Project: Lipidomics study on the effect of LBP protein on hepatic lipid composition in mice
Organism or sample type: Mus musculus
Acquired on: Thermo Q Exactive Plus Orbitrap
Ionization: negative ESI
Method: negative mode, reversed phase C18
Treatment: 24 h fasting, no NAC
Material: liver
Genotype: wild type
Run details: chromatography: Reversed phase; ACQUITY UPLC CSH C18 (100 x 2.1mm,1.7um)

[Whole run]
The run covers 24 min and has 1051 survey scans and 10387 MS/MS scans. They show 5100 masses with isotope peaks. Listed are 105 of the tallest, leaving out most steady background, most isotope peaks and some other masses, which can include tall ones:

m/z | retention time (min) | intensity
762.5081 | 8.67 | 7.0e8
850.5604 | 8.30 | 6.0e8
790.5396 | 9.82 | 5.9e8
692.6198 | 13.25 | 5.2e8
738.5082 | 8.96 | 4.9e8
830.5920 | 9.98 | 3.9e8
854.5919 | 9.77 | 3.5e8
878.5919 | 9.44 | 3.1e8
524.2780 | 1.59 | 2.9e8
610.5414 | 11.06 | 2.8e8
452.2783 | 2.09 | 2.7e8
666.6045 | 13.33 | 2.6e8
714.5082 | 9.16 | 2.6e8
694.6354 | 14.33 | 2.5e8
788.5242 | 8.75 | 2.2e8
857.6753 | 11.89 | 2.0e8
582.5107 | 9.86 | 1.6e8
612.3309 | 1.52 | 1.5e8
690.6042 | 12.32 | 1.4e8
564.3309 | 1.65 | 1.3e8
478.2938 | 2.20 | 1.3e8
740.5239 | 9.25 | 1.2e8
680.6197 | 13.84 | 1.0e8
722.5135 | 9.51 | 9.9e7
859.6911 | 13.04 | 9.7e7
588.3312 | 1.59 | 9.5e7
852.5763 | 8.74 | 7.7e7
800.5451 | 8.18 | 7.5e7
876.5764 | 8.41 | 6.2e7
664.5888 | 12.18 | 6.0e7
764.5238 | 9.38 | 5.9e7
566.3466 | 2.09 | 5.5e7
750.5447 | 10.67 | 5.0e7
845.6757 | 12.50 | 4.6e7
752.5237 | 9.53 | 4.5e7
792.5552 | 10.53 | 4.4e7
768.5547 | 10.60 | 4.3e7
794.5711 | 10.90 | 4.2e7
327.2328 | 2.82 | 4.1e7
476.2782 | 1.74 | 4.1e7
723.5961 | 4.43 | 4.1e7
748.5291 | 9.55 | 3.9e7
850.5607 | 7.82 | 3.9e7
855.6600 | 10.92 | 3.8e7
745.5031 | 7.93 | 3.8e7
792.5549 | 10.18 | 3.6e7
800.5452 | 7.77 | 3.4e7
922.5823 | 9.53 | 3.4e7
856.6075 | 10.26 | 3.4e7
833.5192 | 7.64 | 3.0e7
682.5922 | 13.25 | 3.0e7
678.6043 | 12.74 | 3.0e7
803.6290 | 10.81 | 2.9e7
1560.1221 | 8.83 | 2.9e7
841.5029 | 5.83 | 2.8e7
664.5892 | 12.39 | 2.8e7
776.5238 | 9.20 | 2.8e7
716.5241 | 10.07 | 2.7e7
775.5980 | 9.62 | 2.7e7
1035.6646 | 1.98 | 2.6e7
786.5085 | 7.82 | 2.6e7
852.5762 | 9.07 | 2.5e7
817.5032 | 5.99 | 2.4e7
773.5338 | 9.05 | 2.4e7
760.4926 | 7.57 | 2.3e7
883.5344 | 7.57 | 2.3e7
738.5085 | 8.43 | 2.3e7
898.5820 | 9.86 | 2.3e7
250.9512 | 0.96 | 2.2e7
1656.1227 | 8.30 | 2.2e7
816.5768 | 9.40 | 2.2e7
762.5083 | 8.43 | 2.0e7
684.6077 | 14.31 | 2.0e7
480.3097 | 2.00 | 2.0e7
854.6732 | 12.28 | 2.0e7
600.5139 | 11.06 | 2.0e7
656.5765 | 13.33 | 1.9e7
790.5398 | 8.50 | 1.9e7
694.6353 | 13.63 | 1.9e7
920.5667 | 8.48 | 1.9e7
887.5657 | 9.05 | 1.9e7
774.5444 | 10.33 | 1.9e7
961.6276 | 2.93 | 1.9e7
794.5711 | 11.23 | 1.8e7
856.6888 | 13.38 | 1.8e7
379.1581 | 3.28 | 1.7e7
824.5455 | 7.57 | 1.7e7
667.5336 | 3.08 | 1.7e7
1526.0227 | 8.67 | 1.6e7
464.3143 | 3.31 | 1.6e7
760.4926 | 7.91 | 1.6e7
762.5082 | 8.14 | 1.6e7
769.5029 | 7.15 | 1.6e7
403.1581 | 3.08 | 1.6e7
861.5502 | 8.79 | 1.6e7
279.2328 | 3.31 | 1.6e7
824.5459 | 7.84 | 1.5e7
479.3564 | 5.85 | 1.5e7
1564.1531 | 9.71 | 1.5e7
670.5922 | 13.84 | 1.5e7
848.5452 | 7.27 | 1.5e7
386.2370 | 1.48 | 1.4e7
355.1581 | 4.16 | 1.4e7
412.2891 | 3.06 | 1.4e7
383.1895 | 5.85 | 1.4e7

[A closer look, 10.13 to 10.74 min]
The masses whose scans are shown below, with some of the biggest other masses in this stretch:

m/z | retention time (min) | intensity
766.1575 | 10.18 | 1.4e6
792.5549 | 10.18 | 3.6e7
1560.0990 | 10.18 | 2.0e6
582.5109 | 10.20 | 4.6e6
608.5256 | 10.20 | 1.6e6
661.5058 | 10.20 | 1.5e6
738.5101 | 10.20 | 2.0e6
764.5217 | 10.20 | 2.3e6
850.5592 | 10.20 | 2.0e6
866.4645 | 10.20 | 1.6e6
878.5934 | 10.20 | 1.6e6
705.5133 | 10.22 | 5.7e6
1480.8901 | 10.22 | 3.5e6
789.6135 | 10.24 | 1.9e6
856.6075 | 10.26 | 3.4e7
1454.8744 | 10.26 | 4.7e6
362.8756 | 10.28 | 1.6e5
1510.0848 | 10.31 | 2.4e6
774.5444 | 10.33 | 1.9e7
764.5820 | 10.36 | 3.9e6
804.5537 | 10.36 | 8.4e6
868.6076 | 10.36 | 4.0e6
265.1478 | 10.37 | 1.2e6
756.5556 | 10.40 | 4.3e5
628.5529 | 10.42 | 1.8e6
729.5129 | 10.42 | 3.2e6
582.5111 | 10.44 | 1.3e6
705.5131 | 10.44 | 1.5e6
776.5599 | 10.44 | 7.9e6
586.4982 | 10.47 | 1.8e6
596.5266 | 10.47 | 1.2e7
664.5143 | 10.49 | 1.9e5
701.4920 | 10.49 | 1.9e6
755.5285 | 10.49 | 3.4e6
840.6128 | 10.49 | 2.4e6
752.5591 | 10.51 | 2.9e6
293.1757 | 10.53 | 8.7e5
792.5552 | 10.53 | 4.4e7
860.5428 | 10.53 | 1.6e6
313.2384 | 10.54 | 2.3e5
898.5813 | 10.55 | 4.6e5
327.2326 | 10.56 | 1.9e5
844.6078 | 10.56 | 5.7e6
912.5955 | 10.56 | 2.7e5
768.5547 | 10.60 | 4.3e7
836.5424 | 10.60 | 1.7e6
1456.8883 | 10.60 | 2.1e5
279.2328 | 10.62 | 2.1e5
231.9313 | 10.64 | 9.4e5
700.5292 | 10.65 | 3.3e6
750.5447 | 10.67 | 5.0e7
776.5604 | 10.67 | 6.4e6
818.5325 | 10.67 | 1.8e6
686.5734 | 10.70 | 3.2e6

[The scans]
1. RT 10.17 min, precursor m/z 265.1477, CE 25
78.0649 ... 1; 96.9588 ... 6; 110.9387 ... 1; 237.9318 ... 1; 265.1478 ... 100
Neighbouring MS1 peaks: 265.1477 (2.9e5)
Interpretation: Ion formula C12H25O4S-; adduct and structure open. A better scan would help confirm this.

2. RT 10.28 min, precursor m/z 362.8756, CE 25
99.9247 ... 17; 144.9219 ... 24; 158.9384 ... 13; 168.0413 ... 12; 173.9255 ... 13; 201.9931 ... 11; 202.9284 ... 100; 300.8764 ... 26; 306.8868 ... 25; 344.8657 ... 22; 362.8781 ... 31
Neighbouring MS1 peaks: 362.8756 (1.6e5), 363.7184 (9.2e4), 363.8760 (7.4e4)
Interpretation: Likely inorganic or metal-containing ion.

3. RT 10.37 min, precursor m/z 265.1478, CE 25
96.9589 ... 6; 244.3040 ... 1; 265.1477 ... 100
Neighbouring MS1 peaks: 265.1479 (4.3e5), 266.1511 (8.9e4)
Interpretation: Ion formula C12H25O4S-; adduct and structure open. A better scan would help confirm this.

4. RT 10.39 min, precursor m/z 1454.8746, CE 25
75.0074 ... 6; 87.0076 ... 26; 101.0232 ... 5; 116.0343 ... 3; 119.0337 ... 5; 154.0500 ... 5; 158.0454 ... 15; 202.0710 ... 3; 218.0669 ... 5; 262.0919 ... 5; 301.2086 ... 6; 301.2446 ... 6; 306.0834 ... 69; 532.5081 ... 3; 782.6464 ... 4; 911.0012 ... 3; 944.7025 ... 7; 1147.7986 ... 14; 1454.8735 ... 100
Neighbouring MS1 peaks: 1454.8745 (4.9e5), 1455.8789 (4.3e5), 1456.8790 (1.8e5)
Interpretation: Tentatively CCCCCCCCCCCCCC=CC(O)C(COC1OC(CO)C(OC2OC(CO)C(OC3OC(CO)C(O)C(O)C3NC(C)=O)C(OC3(C(=O)O)CC(O)C(NC(=O)CO)C(C(O)C(O)CO)O3)C2O)C(O)C1O)NC(=O)CCCCCCCCCCCCCCCCCCCCC or a related isomer (C71H129N3O27, [M-H]-). Likely class: Sphingolipids.
Fragment ions:
  116.0343: C4H6NO3-
  154.0500: C7H8NO3-
  158.0454: C6H8NO4-
  202.0710: C8H12NO5-
  218.0669: C8H12NO6-
  306.0834: C11H16NO9-
  944.7025: C52H98NO13-
  1454.8735: C71H128N3O27- (precursor)
Chance of each structure for C71H129N3O27 [M-H]-:
  0.16 CCCCCCCCCCCCCC=CC(O)C(COC1OC(CO)C(OC2OC(CO)C(OC3OC(CO)C(O)C(O)C3NC(C)=O)C(OC3(C(=O)O)CC(O)C(NC(=O)CO)C(C(O)C(O)CO)O3)C2O)C(O)C1O)NC(=O)CCCCCCCCCCCCCCCCCCCCC
  0.84 something else

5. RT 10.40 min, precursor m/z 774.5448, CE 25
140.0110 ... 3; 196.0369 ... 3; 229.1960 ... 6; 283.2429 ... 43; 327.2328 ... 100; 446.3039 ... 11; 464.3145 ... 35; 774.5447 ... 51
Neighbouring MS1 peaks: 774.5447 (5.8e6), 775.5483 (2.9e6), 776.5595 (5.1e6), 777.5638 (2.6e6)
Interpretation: A weak lead: PE O-40:7, C45H78NO7P, [M-H]-.
Fragment ions:
  229.1960: C17H25-
  283.2429: C21H31-
  327.2328: C22H31O2-
  446.3039: C23H45NO5P-
  464.3145: C23H47NO6P-
  774.5447: C45H77NO7P- (precursor)

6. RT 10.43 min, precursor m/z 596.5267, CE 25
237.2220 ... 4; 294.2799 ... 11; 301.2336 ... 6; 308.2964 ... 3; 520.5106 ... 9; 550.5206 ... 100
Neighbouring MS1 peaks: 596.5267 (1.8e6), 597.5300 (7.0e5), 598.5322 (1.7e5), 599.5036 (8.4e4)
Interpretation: Ion formula C36H70NO5-; adduct and structure open.
Fragment ions:
  294.2799: C19H36NO-
  520.5106: C34H66NO2- (loss of C2H4O3)
  550.5206: C35H68NO3- (loss of CH2O2)

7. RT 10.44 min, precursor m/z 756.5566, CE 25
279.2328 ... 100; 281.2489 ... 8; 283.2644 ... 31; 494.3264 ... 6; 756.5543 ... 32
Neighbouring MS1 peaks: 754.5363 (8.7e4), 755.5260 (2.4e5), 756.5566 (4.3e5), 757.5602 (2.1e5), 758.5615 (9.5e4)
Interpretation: C42H79NO8P-; most likely C42H80NO8P as [M-H]-. No structure assigned. A better scan would help confirm this.
Fragment ions:
  279.2328: C18H31O2-
  281.2489: C18H33O2-
  283.2644: C18H35O2-
  756.5543: C42H79NO8P- (precursor)

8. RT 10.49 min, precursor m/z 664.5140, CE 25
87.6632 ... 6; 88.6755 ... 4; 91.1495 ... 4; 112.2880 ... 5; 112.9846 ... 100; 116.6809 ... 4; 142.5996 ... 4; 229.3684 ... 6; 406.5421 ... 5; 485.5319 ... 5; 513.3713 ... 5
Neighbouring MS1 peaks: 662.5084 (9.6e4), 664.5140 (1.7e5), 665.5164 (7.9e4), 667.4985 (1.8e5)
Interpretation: Elutes with scan 6, and together they fit one molecule, C35H69NO3, as [M+HCOO]- there and [M+HCOO+HCOONa]- here. From this scan alone: Probably Cer 35:1;O2, C35H69NO3, as [M+CF3COO]-. This ion alone may not settle the call.
Fragment ions:
  112.9846: C2F3O2-

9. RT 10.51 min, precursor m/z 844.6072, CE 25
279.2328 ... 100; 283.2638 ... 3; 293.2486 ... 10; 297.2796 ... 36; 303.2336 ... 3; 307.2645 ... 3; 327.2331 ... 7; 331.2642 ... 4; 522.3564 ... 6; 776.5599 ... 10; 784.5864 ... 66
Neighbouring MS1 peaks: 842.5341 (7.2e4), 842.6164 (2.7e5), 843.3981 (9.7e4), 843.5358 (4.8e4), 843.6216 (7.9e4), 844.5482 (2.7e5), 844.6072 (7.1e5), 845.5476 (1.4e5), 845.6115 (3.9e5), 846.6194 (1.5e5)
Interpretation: Lipid: PC 18:2_19:0 (C45H86NO8P, [M+HCOO]-).
Fragment ions:
  279.2328: C18H31O2-
  293.2486: C19H33O2-
  297.2796: C19H37O2-
  327.2331: C22H31O2-
  522.3564: C26H53NO7P-
  776.5599: C45H79NO7P-
  784.5864: C44H83NO8P- (loss of C2H4O2)

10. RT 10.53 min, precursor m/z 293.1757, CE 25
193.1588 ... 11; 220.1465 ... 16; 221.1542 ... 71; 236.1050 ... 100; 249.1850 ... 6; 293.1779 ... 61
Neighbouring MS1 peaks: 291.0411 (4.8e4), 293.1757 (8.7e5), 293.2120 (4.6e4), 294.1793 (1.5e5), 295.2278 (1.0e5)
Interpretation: Candidate ion formulas, none certain: C17H25O4- 0.93. Assuming C17H25O4-: assigned ions: 249.1850 C16H25O2-, 221.1542 C14H21O2-, 193.1588 C13H21O-.

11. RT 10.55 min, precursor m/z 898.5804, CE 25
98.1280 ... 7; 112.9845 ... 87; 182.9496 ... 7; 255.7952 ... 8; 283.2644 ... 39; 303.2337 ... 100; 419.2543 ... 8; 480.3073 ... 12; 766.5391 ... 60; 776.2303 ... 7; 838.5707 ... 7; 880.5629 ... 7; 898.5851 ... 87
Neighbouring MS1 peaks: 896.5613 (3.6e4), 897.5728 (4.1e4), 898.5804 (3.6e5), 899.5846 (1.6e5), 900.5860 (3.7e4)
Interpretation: Ion formula C48H85NO12P-; adduct and structure open. Likely class: Glycerophospholipids. A better scan would help confirm this.
Fragment ions:
  283.2644: C18H35O2-
  303.2337: C20H31O2-
  766.5391: C43H77NO8P-
  898.5851: C48H85NO12P- (precursor)

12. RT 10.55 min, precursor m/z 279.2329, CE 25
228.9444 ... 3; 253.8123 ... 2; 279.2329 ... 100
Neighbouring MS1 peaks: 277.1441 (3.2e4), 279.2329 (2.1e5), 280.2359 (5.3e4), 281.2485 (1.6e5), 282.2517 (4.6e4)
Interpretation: Ion formula C18H31O2-; adduct and structure open. May be an in-source fragment.

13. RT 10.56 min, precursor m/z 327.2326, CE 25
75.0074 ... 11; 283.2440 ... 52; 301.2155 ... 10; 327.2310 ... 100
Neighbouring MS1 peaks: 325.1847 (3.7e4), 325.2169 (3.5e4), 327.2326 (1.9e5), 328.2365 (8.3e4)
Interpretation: Tentative composition C22H31O2-. May be an in-source fragment.

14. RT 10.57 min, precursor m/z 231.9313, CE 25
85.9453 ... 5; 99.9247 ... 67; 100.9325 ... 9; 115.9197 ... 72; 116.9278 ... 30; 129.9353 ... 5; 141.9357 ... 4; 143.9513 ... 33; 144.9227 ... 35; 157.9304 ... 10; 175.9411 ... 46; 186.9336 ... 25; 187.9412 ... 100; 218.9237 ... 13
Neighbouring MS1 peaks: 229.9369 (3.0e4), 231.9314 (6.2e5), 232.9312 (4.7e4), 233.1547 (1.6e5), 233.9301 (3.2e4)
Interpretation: Likely inorganic or metal-containing ion.

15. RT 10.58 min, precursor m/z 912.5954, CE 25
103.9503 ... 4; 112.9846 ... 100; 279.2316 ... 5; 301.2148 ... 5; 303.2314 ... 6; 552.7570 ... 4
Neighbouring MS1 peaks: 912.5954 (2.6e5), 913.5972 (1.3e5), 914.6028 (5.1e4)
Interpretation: Elutes with scan 9, and together they fit one molecule, C45H86NO8P, as [M+HCOO]- there and [M+HCOO+HCOONa]- here. That would make the ion C47H88NNaO12P-.
Fragment ions:
  112.9846: C2H2NaO4-
  301.2148: C18H30NaO2-

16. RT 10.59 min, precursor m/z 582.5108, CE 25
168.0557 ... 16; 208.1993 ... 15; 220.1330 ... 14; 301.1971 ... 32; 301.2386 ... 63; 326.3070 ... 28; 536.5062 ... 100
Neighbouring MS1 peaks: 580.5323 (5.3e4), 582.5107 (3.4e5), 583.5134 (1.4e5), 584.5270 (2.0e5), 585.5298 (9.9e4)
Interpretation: Ion formula C35H68NO5-; adduct and structure open. A better scan would help confirm this.

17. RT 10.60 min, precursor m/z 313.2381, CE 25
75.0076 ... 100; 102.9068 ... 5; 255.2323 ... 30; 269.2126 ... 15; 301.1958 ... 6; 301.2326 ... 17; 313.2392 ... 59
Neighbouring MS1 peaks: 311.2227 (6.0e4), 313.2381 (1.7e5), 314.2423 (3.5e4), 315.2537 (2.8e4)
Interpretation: C18H33O4-; most likely C18H34O4 as [M-H]-. No structure assigned.

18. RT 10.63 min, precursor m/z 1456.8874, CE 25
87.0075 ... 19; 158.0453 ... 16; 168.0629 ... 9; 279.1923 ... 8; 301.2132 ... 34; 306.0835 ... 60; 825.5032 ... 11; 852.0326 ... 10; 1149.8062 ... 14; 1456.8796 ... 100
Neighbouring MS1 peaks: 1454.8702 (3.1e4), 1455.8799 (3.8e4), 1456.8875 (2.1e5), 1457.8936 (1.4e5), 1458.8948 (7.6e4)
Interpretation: Tentative composition C71H128N3O27-. What was isolated is the M+2 isotope of that ion.

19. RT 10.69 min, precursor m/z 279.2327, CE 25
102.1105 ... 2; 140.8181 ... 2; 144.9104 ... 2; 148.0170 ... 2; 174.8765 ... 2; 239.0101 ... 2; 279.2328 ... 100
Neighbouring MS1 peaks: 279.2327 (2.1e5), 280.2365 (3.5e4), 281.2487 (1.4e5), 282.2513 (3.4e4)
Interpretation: Ion formula C18H31O2-; adduct and structure open. May be an in-source fragment.

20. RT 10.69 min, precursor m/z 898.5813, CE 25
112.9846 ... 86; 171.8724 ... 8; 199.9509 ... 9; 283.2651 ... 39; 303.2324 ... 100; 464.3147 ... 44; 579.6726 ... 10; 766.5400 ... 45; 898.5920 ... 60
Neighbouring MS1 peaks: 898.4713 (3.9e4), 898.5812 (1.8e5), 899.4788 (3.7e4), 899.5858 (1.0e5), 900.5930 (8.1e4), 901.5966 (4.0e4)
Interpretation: Tentative composition C48H85NO12P-. A better scan would help confirm this.
Fragment ions:
  303.2324: C20H31O2-
  464.3147: C23H47NO6P-
  766.5400: C43H77NO8P-

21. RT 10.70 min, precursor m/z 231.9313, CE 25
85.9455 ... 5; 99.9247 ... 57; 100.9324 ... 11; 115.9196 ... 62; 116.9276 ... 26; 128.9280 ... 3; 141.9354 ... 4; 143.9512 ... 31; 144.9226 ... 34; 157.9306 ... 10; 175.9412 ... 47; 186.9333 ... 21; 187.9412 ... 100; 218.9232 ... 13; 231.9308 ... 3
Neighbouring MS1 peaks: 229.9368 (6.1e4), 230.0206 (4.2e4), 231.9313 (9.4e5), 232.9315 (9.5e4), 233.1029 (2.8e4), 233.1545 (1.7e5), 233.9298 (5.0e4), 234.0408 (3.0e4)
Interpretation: Likely inorganic or metal-containing ion.

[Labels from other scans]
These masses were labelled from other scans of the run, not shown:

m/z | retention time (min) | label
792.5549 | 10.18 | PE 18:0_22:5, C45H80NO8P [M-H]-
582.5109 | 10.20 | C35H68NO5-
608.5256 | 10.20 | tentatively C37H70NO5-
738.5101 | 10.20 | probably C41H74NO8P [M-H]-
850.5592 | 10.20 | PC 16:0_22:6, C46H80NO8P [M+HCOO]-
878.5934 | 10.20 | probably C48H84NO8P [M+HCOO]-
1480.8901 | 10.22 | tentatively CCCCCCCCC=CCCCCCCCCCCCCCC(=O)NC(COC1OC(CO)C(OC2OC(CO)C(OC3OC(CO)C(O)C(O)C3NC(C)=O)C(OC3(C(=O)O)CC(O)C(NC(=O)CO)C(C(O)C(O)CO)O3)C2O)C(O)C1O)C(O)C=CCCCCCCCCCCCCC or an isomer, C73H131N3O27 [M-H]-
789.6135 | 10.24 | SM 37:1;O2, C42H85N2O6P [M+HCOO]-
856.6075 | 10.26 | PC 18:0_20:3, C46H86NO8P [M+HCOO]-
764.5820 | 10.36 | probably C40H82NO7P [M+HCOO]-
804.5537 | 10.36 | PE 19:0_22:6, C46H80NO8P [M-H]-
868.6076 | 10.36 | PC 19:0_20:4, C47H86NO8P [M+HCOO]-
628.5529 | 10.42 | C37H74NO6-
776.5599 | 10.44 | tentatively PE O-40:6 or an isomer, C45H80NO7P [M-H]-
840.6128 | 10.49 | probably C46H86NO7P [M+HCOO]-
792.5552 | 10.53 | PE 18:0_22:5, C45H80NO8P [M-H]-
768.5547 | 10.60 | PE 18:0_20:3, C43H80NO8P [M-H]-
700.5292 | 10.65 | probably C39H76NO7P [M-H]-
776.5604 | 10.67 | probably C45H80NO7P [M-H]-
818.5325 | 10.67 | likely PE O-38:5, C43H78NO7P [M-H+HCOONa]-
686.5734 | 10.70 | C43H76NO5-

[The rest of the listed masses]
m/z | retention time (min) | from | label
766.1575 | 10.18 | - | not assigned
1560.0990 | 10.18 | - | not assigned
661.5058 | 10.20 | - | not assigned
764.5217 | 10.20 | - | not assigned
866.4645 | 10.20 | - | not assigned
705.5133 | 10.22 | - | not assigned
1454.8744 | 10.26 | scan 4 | tentatively CCCCCCCCCCCCCC=CC(O)C(COC1OC(CO)C(OC2OC(CO)C(OC3OC(CO)C(O)C(O)C3NC(C)=O)C(OC3(C(=O)O)CC(O)C(NC(=O)CO)C(C(O)C(O)CO)O3)C2O)C(O)C1O)NC(=O)CCCCCCCCCCCCCCCCCCCCC or an isomer, C71H129N3O27 [M-H]-
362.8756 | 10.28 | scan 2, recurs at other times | probably an inorganic or metal-containing ion (perhaps background, or a peak's tail)
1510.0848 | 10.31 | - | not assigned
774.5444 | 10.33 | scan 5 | tentatively PE O-40:7, C45H78NO7P [M-H]-
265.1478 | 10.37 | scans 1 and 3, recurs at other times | probably C12H25O4S- (perhaps background, or a peak's tail)
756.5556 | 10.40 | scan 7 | probably C42H80NO8P [M-H]-
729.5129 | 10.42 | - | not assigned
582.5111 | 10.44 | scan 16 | probably C35H68NO5-
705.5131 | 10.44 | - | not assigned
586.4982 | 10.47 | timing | probably [M+Cl]- of the molecule that gives 664.5143 (likely Cer 35:1;O2)
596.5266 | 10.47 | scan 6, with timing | probably [M+HCOO]- of the molecule that gives 664.5143 (likely Cer 35:1;O2)
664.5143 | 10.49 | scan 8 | likely Cer 35:1;O2, C35H69NO3 [M+CF3COO]-
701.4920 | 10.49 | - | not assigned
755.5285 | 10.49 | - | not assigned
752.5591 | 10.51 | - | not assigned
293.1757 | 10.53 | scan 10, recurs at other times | not assigned (perhaps background, or a peak's tail)
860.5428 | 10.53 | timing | probably [M-H+HCOONa]- of the molecule that gives 792.5552 (PE 18:0_22:5)
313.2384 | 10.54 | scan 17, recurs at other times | probably C18H34O4 [M-H]- (perhaps background, or a peak's tail)
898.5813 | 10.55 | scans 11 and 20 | probably C48H85NO12P-
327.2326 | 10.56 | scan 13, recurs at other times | tentatively C22H31O2- (perhaps background, or a peak's tail)
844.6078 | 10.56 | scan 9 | PC 18:2_19:0, C45H86NO8P [M+HCOO]-
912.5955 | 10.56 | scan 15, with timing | probably [M+HCOO+HCOONa]- of the molecule that gives 844.6078 (PC 18:2_19:0)
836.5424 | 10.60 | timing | probably [M-H+HCOONa]- of the molecule that gives 768.5547 (PE 18:0_20:3)
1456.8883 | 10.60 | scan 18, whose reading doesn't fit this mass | not assigned
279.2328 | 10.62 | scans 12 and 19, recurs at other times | probably C18H31O2- (perhaps background, or a peak's tail)
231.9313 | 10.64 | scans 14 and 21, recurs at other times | probably an inorganic or metal-containing ion (perhaps background, or a peak's tail)
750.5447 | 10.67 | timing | probably [M-H]- of the molecule that gives 818.5325 (likely PE O-38:5)

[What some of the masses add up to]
- At 10.49 min, 3 masses probably come from one molecule, likely Cer 35:1;O2 (C35H69NO3): 664.5143 [M+CF3COO]-, 596.5266 [M+HCOO]- and 586.4982 [M+Cl]-.
- At 10.53 min, 2 masses probably come from one molecule, PE 18:0_22:5 (C45H80NO8P): 792.5552 [M-H]- and 860.5428 [M-H+HCOONa]-.
- At 10.56 min, 2 masses probably come from one molecule, PC 18:2_19:0 (C45H86NO8P): 844.6078 [M+HCOO]- and 912.5955 [M+HCOO+HCOONa]-.
- At 10.60 min, 2 masses probably come from one molecule, PE 18:0_20:3 (C43H80NO8P): 768.5547 [M-H]- and 836.5424 [M-H+HCOONa]-.
- At 10.67 min, 2 masses probably come from one molecule, likely PE O-38:5 (C43H78NO7P): 818.5325 [M-H+HCOONa]- and 750.5447 [M-H]-.